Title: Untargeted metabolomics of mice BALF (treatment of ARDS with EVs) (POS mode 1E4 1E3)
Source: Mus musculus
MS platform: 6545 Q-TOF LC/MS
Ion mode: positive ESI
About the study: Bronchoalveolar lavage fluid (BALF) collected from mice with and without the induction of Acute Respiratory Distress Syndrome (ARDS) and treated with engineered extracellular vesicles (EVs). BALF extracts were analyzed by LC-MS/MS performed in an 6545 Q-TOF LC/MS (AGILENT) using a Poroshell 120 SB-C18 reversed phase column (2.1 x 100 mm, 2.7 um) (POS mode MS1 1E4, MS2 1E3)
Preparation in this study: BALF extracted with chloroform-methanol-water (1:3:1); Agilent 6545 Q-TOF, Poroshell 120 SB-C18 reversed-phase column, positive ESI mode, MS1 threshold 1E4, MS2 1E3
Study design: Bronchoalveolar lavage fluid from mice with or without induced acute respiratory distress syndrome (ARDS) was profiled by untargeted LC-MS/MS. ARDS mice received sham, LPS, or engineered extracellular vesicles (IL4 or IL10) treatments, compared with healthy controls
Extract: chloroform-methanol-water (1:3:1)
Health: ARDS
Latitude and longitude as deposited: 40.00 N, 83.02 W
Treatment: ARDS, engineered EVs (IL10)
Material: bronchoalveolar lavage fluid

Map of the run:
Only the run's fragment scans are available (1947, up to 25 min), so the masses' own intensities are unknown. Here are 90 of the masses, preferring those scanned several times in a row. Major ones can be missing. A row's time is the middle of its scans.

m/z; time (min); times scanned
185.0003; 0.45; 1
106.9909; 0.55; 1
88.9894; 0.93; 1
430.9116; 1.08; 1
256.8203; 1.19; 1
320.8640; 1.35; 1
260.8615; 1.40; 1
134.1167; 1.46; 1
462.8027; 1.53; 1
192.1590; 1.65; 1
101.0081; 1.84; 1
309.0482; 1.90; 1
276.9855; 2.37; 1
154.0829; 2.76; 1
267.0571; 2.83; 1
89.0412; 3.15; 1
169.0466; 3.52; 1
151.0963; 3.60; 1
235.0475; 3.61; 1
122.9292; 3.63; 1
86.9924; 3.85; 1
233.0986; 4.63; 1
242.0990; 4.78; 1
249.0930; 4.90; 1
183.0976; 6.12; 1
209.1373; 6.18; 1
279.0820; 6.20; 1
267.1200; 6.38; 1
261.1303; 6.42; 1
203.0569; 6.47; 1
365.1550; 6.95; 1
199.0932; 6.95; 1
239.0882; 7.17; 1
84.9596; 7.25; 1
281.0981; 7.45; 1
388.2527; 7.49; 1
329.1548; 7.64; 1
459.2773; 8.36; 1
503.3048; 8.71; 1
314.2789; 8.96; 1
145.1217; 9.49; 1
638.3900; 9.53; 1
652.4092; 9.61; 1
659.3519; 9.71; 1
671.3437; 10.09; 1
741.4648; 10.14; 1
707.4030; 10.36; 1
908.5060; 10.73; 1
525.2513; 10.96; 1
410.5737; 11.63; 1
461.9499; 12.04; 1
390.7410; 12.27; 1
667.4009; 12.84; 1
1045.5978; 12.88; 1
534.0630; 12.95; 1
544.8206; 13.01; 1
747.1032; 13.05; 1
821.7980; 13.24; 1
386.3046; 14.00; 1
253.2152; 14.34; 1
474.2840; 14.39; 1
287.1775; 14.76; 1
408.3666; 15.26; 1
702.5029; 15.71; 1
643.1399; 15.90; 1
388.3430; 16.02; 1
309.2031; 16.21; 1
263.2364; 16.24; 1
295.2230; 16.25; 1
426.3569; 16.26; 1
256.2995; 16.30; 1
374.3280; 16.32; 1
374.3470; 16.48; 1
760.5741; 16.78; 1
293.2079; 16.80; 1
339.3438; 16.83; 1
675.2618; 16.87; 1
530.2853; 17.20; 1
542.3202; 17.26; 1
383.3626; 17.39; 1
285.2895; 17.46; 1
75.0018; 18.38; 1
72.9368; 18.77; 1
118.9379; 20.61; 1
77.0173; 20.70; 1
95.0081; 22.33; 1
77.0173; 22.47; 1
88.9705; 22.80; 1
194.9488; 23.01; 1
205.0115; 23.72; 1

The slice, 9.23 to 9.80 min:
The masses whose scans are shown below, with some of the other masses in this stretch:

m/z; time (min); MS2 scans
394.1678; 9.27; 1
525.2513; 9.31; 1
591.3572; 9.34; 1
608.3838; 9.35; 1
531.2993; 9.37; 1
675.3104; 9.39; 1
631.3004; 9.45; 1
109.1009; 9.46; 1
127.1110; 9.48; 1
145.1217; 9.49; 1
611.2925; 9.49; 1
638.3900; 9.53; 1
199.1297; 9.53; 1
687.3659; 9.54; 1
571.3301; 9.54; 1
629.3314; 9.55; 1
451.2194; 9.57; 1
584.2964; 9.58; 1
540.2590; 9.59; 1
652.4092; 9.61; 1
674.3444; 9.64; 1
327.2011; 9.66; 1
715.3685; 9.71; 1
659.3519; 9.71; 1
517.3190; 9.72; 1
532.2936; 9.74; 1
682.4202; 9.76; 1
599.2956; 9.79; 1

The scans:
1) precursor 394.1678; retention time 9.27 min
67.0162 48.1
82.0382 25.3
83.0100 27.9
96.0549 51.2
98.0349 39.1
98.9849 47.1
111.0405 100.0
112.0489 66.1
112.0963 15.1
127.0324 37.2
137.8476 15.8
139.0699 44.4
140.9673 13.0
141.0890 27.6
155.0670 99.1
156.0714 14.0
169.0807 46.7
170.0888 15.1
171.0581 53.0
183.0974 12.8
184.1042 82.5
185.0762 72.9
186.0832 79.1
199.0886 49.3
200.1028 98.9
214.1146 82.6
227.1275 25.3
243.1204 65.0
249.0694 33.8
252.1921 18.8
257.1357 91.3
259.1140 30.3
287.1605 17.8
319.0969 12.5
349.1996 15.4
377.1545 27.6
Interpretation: No confident match or formula.

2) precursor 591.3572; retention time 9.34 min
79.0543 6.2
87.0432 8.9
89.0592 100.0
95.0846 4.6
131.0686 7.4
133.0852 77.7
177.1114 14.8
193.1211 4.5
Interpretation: Formula C26H54O14, ion [M+H]+. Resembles HO-PEG13-OH (OCCOCCOCCOCCOCCOCCOCCOCCOCCOCCOCCOCCOCCO) but not peak for peak; possibly an isomer.
Fragment ions: 87.0432: C4H7O2+; 89.0592: C4H9O2+; 131.0686: C6H11O3+; 133.0852: C6H13O3+; 177.1114: C8H17O4+

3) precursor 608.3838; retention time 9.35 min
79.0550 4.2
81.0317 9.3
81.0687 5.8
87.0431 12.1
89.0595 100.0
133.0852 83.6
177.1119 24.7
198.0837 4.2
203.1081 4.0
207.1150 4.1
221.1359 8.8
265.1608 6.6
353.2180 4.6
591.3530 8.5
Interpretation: Appears at about the same time as scan 2, and the two masses fit one molecule, C26H54O14, as [M+H]+ there and [M+NH4]+ here. [M+NH4]+ of C26H54O14, probably HO-PEG13-OH, OCCOCCOCCOCCOCCOCCOCCOCCOCCOCCOCCOCCOCCO. (p = 0.80). Likely class: Organooxygen compounds.
Chance of each structure for C26H54O14 [M+NH4]+: HO-PEG13-OH, OCCOCCOCCOCCOCCOCCOCCOCCOCCOCCOCCOCCOCCO, p=80%; other, p=20%
Fragment ions: 81.0687: C6H9+; 87.0431: C4H7O2+; 89.0595: C4H9O2+; 133.0852: C6H13O3+; 177.1119: C8H17O4+; 207.1150: C16H15+; 221.1359: C10H21O5+; 591.3530: C26H55O14+

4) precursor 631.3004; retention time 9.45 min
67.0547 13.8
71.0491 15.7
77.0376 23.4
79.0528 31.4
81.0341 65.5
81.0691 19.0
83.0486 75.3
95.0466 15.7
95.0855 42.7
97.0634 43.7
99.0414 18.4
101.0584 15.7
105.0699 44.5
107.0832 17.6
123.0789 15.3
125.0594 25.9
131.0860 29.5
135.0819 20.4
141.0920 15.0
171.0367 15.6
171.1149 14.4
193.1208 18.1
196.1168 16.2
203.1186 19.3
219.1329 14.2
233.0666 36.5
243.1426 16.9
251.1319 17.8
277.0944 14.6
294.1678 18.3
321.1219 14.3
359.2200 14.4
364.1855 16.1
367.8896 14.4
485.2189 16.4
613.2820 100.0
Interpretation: No confident match or formula.

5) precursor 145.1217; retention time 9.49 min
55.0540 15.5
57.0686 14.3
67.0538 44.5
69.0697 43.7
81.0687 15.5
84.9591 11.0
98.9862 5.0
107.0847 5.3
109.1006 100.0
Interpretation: Likely formula C8H16O2 ([M+H]+, ion C8H17O2+). (p = 0.93).
Fragment ions: 55.0540: C4H7+; 67.0538: C5H7+; 69.0697: C5H9+; 81.0687: C6H9+; 109.1006: C8H13+

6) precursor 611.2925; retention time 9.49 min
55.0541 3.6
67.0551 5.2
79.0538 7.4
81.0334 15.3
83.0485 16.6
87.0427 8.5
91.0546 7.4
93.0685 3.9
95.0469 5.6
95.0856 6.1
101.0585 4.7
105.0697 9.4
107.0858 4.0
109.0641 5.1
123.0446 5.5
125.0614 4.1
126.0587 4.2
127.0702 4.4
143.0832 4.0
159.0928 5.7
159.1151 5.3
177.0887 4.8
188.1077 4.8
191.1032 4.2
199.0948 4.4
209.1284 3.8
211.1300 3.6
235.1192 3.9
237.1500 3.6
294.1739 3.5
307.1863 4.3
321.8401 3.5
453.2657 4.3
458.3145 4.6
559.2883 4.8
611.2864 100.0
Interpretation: Not annotated.

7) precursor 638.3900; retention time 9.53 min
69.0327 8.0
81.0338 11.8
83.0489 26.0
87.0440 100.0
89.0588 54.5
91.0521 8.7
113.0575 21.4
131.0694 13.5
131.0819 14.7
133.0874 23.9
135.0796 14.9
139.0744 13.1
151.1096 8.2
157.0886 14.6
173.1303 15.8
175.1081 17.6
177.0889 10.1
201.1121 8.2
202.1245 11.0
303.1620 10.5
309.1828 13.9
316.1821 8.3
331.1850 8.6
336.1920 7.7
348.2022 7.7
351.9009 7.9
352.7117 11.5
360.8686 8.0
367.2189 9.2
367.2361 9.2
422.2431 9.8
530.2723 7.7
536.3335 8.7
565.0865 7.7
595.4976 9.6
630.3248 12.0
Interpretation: Unknown.

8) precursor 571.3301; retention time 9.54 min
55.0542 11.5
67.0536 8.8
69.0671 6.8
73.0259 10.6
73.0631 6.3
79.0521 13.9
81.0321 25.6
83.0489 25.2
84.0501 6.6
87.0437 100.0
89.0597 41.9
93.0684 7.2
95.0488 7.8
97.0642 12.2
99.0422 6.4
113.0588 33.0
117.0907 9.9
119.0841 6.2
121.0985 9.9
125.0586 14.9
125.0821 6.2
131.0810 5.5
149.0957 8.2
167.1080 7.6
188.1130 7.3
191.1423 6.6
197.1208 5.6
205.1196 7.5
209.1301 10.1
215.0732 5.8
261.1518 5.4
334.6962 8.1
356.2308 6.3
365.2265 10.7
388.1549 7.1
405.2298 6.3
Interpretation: No annotation.

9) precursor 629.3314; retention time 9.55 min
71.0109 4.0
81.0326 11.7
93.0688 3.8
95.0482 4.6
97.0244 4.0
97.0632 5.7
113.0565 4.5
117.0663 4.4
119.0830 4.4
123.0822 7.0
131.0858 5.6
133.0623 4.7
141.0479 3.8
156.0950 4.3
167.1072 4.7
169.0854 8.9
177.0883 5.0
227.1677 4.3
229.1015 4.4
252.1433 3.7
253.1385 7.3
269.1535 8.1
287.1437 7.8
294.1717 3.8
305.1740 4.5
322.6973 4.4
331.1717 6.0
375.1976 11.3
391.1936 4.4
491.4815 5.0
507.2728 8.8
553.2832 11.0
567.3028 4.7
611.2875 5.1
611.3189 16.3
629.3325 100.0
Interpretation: Neutral losses: H2O to 611.3189.

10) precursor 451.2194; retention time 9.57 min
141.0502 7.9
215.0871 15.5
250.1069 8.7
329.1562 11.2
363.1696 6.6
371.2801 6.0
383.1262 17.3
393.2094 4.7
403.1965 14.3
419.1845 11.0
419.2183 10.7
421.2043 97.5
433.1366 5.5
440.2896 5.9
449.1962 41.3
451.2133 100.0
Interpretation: Best ion formula, uncertain: C24H32N2NaO5+.

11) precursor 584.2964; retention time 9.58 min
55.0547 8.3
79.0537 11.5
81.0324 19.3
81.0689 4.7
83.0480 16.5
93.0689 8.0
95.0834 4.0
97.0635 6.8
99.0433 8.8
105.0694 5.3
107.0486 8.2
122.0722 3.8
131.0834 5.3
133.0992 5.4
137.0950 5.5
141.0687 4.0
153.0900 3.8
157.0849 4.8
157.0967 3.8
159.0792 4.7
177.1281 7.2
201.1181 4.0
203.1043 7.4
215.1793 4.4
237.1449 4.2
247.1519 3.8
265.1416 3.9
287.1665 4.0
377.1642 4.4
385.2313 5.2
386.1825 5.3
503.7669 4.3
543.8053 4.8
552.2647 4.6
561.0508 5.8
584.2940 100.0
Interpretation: Not annotated.

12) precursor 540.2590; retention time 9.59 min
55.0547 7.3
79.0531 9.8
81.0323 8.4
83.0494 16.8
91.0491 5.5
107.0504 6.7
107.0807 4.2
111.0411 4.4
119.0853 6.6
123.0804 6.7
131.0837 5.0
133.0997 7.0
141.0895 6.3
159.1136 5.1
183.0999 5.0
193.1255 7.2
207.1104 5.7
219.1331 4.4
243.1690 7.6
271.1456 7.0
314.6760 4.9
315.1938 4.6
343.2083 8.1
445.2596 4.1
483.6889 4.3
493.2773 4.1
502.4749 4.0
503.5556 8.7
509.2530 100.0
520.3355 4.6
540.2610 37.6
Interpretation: No annotation.

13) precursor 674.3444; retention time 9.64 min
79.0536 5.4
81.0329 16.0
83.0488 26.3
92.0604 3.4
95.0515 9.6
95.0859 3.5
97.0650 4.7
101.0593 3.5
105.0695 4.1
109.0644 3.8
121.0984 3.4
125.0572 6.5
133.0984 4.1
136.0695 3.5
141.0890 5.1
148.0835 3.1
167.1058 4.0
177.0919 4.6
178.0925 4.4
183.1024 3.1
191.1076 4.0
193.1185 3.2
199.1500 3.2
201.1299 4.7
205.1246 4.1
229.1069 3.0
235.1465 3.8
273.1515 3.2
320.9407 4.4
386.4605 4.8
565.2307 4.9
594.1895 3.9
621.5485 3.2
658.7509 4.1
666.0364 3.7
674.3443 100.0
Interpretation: Unassigned.

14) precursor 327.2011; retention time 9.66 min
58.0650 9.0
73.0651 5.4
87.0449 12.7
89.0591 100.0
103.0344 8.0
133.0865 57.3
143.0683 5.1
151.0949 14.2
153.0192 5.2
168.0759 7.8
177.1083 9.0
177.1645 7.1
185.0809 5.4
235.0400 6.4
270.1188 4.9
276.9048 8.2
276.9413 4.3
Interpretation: Unassigned.

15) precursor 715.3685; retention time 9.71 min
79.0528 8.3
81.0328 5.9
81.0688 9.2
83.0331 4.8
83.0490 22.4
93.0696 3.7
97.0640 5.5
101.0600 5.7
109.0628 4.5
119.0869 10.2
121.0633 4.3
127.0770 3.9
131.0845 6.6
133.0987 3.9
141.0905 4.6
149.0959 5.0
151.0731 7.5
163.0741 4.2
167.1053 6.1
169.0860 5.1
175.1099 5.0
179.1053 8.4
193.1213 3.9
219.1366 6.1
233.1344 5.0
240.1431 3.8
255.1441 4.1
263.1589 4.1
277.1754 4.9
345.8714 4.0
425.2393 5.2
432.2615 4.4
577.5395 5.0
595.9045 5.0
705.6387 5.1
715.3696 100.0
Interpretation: No confident match or formula.

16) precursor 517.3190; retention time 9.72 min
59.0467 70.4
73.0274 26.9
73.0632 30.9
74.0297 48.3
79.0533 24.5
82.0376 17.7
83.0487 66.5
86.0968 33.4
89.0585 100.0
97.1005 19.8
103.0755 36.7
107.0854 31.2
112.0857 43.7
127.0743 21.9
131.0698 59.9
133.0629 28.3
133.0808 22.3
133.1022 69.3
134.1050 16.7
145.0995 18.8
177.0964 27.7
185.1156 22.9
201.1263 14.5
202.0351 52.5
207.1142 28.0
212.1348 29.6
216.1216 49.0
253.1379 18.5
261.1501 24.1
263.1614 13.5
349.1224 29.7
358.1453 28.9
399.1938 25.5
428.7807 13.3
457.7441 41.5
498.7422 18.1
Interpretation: Unassigned.

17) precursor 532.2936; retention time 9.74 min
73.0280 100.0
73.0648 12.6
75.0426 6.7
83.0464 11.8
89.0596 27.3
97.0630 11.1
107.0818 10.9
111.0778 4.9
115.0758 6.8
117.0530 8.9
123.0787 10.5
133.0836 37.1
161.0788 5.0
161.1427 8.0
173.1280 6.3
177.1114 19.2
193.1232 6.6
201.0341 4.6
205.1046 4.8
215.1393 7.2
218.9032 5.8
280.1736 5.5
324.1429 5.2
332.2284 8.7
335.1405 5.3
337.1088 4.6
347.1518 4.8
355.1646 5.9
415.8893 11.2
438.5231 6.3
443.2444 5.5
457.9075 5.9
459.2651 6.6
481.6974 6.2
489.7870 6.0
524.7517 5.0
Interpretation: Unassigned.

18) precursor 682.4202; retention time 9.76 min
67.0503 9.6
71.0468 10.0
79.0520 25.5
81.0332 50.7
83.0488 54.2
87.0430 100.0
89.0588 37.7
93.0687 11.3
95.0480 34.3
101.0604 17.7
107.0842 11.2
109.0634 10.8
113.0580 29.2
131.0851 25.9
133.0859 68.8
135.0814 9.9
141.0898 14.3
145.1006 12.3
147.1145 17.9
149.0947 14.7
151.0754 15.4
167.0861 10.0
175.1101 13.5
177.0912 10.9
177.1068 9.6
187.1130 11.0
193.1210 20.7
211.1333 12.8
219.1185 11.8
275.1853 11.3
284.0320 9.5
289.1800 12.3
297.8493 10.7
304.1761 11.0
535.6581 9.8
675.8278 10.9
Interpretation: Best ion formula, uncertain: C29H64NO16+. The call may need more than this one scan. (p = 0.62).
Fragment ions: 81.0332: C5H5O+; 83.0488: C5H7O+; 87.0430: C4H7O2+; 89.0588: C4H9O2+; 93.0687: C7H9+; 95.0480: C6H7O+; 107.0842: C8H11+; 109.0634: C7H9O+; 131.0851: C10H11+; 133.0859: C6H13O3+; 141.0898: C8H13O2+; 145.1006: C11H13+; 149.0947: C10H13O+; 151.0754: C9H11O2+; 175.1101: C12H15O+; 193.1210: C12H17O2+; 211.1333: C15H17N+•; 275.1853: C14H27O5+; 289.1800: C18H25O3+

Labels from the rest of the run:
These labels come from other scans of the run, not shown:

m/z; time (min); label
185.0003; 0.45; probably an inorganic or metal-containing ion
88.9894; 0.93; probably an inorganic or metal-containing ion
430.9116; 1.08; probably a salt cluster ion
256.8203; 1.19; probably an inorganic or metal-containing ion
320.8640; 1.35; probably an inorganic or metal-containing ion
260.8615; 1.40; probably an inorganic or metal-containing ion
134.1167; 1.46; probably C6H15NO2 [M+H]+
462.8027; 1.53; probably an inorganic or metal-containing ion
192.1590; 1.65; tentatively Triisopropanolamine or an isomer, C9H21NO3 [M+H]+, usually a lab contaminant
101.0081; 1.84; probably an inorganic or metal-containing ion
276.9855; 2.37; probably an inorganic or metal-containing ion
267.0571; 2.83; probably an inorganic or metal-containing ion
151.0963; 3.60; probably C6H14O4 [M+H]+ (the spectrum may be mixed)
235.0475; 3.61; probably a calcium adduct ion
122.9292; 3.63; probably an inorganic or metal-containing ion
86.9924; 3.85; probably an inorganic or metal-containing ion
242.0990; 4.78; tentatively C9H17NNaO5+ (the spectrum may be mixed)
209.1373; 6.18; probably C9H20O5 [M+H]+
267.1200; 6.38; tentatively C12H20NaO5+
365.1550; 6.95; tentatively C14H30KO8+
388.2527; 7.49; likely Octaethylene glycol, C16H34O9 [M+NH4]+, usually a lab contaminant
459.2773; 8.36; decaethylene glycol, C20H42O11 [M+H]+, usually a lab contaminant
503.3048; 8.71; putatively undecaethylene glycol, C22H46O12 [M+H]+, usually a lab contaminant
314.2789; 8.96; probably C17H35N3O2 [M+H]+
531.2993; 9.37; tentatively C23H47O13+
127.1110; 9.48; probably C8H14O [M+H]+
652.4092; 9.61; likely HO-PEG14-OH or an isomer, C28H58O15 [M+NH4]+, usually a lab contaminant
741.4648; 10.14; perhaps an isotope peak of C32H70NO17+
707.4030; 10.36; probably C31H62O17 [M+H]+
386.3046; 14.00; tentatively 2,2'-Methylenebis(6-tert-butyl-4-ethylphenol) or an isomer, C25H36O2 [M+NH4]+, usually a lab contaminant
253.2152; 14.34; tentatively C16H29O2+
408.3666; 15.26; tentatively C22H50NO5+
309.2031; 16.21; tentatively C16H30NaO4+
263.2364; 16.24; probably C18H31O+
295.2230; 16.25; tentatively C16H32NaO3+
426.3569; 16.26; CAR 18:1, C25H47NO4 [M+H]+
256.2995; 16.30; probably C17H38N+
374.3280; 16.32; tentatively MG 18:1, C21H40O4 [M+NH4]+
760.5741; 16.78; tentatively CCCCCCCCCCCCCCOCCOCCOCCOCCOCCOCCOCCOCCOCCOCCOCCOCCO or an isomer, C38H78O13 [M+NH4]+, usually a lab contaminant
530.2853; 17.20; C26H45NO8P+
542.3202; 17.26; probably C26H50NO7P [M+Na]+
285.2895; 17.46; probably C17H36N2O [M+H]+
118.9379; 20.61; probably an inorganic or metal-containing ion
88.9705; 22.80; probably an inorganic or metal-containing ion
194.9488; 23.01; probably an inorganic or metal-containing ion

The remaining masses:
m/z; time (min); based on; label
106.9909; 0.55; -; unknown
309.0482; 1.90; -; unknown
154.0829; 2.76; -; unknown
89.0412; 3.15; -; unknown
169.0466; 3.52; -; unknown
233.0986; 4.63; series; probably a PEG-type polymer or detergent, one of a series 44.026 Da apart in neutral mass
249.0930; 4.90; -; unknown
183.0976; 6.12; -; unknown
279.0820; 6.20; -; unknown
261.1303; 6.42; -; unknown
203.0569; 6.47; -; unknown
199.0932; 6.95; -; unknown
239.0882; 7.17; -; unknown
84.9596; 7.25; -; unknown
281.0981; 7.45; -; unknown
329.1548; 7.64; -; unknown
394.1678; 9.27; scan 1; unknown
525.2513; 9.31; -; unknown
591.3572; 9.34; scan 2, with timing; probably [M+H]+ of the molecule that gives 608.3838 (likely HO-PEG13-OH), usually a lab contaminant
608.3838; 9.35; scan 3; likely HO-PEG13-OH, C26H54O14 [M+NH4]+, usually a lab contaminant
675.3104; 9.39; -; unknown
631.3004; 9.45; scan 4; unknown
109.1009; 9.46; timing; probably [M+H-2H2O]+ of the molecule that gives 145.1217 (C8H16O2)
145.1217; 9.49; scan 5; probably C8H16O2 [M+H]+
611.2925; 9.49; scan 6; unknown
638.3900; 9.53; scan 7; unknown
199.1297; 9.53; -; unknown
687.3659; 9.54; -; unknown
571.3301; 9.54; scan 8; unknown
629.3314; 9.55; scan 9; unknown
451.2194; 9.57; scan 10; tentatively C24H32N2NaO5+
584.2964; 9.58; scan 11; unknown
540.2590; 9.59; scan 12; unknown
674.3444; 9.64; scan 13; unknown
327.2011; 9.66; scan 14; unknown
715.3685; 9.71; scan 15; unknown
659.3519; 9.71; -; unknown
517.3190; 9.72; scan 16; unknown
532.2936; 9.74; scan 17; unknown
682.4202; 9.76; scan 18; tentatively C29H64NO16+
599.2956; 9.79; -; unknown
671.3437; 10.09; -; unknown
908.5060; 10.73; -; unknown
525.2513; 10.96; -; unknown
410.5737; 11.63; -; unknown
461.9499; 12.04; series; probably a PEG-type polymer or detergent, one of a series 44.026 Da apart in neutral mass
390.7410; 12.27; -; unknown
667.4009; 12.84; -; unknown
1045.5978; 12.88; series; probably a PEG-type polymer or detergent, one of a series 44.026 Da apart in neutral mass
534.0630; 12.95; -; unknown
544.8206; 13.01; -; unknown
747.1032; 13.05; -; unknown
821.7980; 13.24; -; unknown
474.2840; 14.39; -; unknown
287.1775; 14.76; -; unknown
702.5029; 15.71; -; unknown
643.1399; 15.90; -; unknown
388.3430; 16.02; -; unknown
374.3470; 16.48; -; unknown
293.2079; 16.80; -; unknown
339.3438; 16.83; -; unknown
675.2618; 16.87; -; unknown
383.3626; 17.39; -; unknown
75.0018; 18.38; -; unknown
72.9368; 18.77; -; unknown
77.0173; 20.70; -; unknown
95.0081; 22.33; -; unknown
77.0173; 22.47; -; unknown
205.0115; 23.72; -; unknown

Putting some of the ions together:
- At 9.35 min, 2 masses probably come from one molecule, likely HO-PEG13-OH (C26H54O14), usually a lab contaminant: 608.3838 [M+NH4]+ and 591.3572 [M+H]+.
- At 9.49 min, 2 masses probably come from one molecule, C8H16O2: 145.1217 [M+H]+ and 109.1009 [M+H-2H2O]+.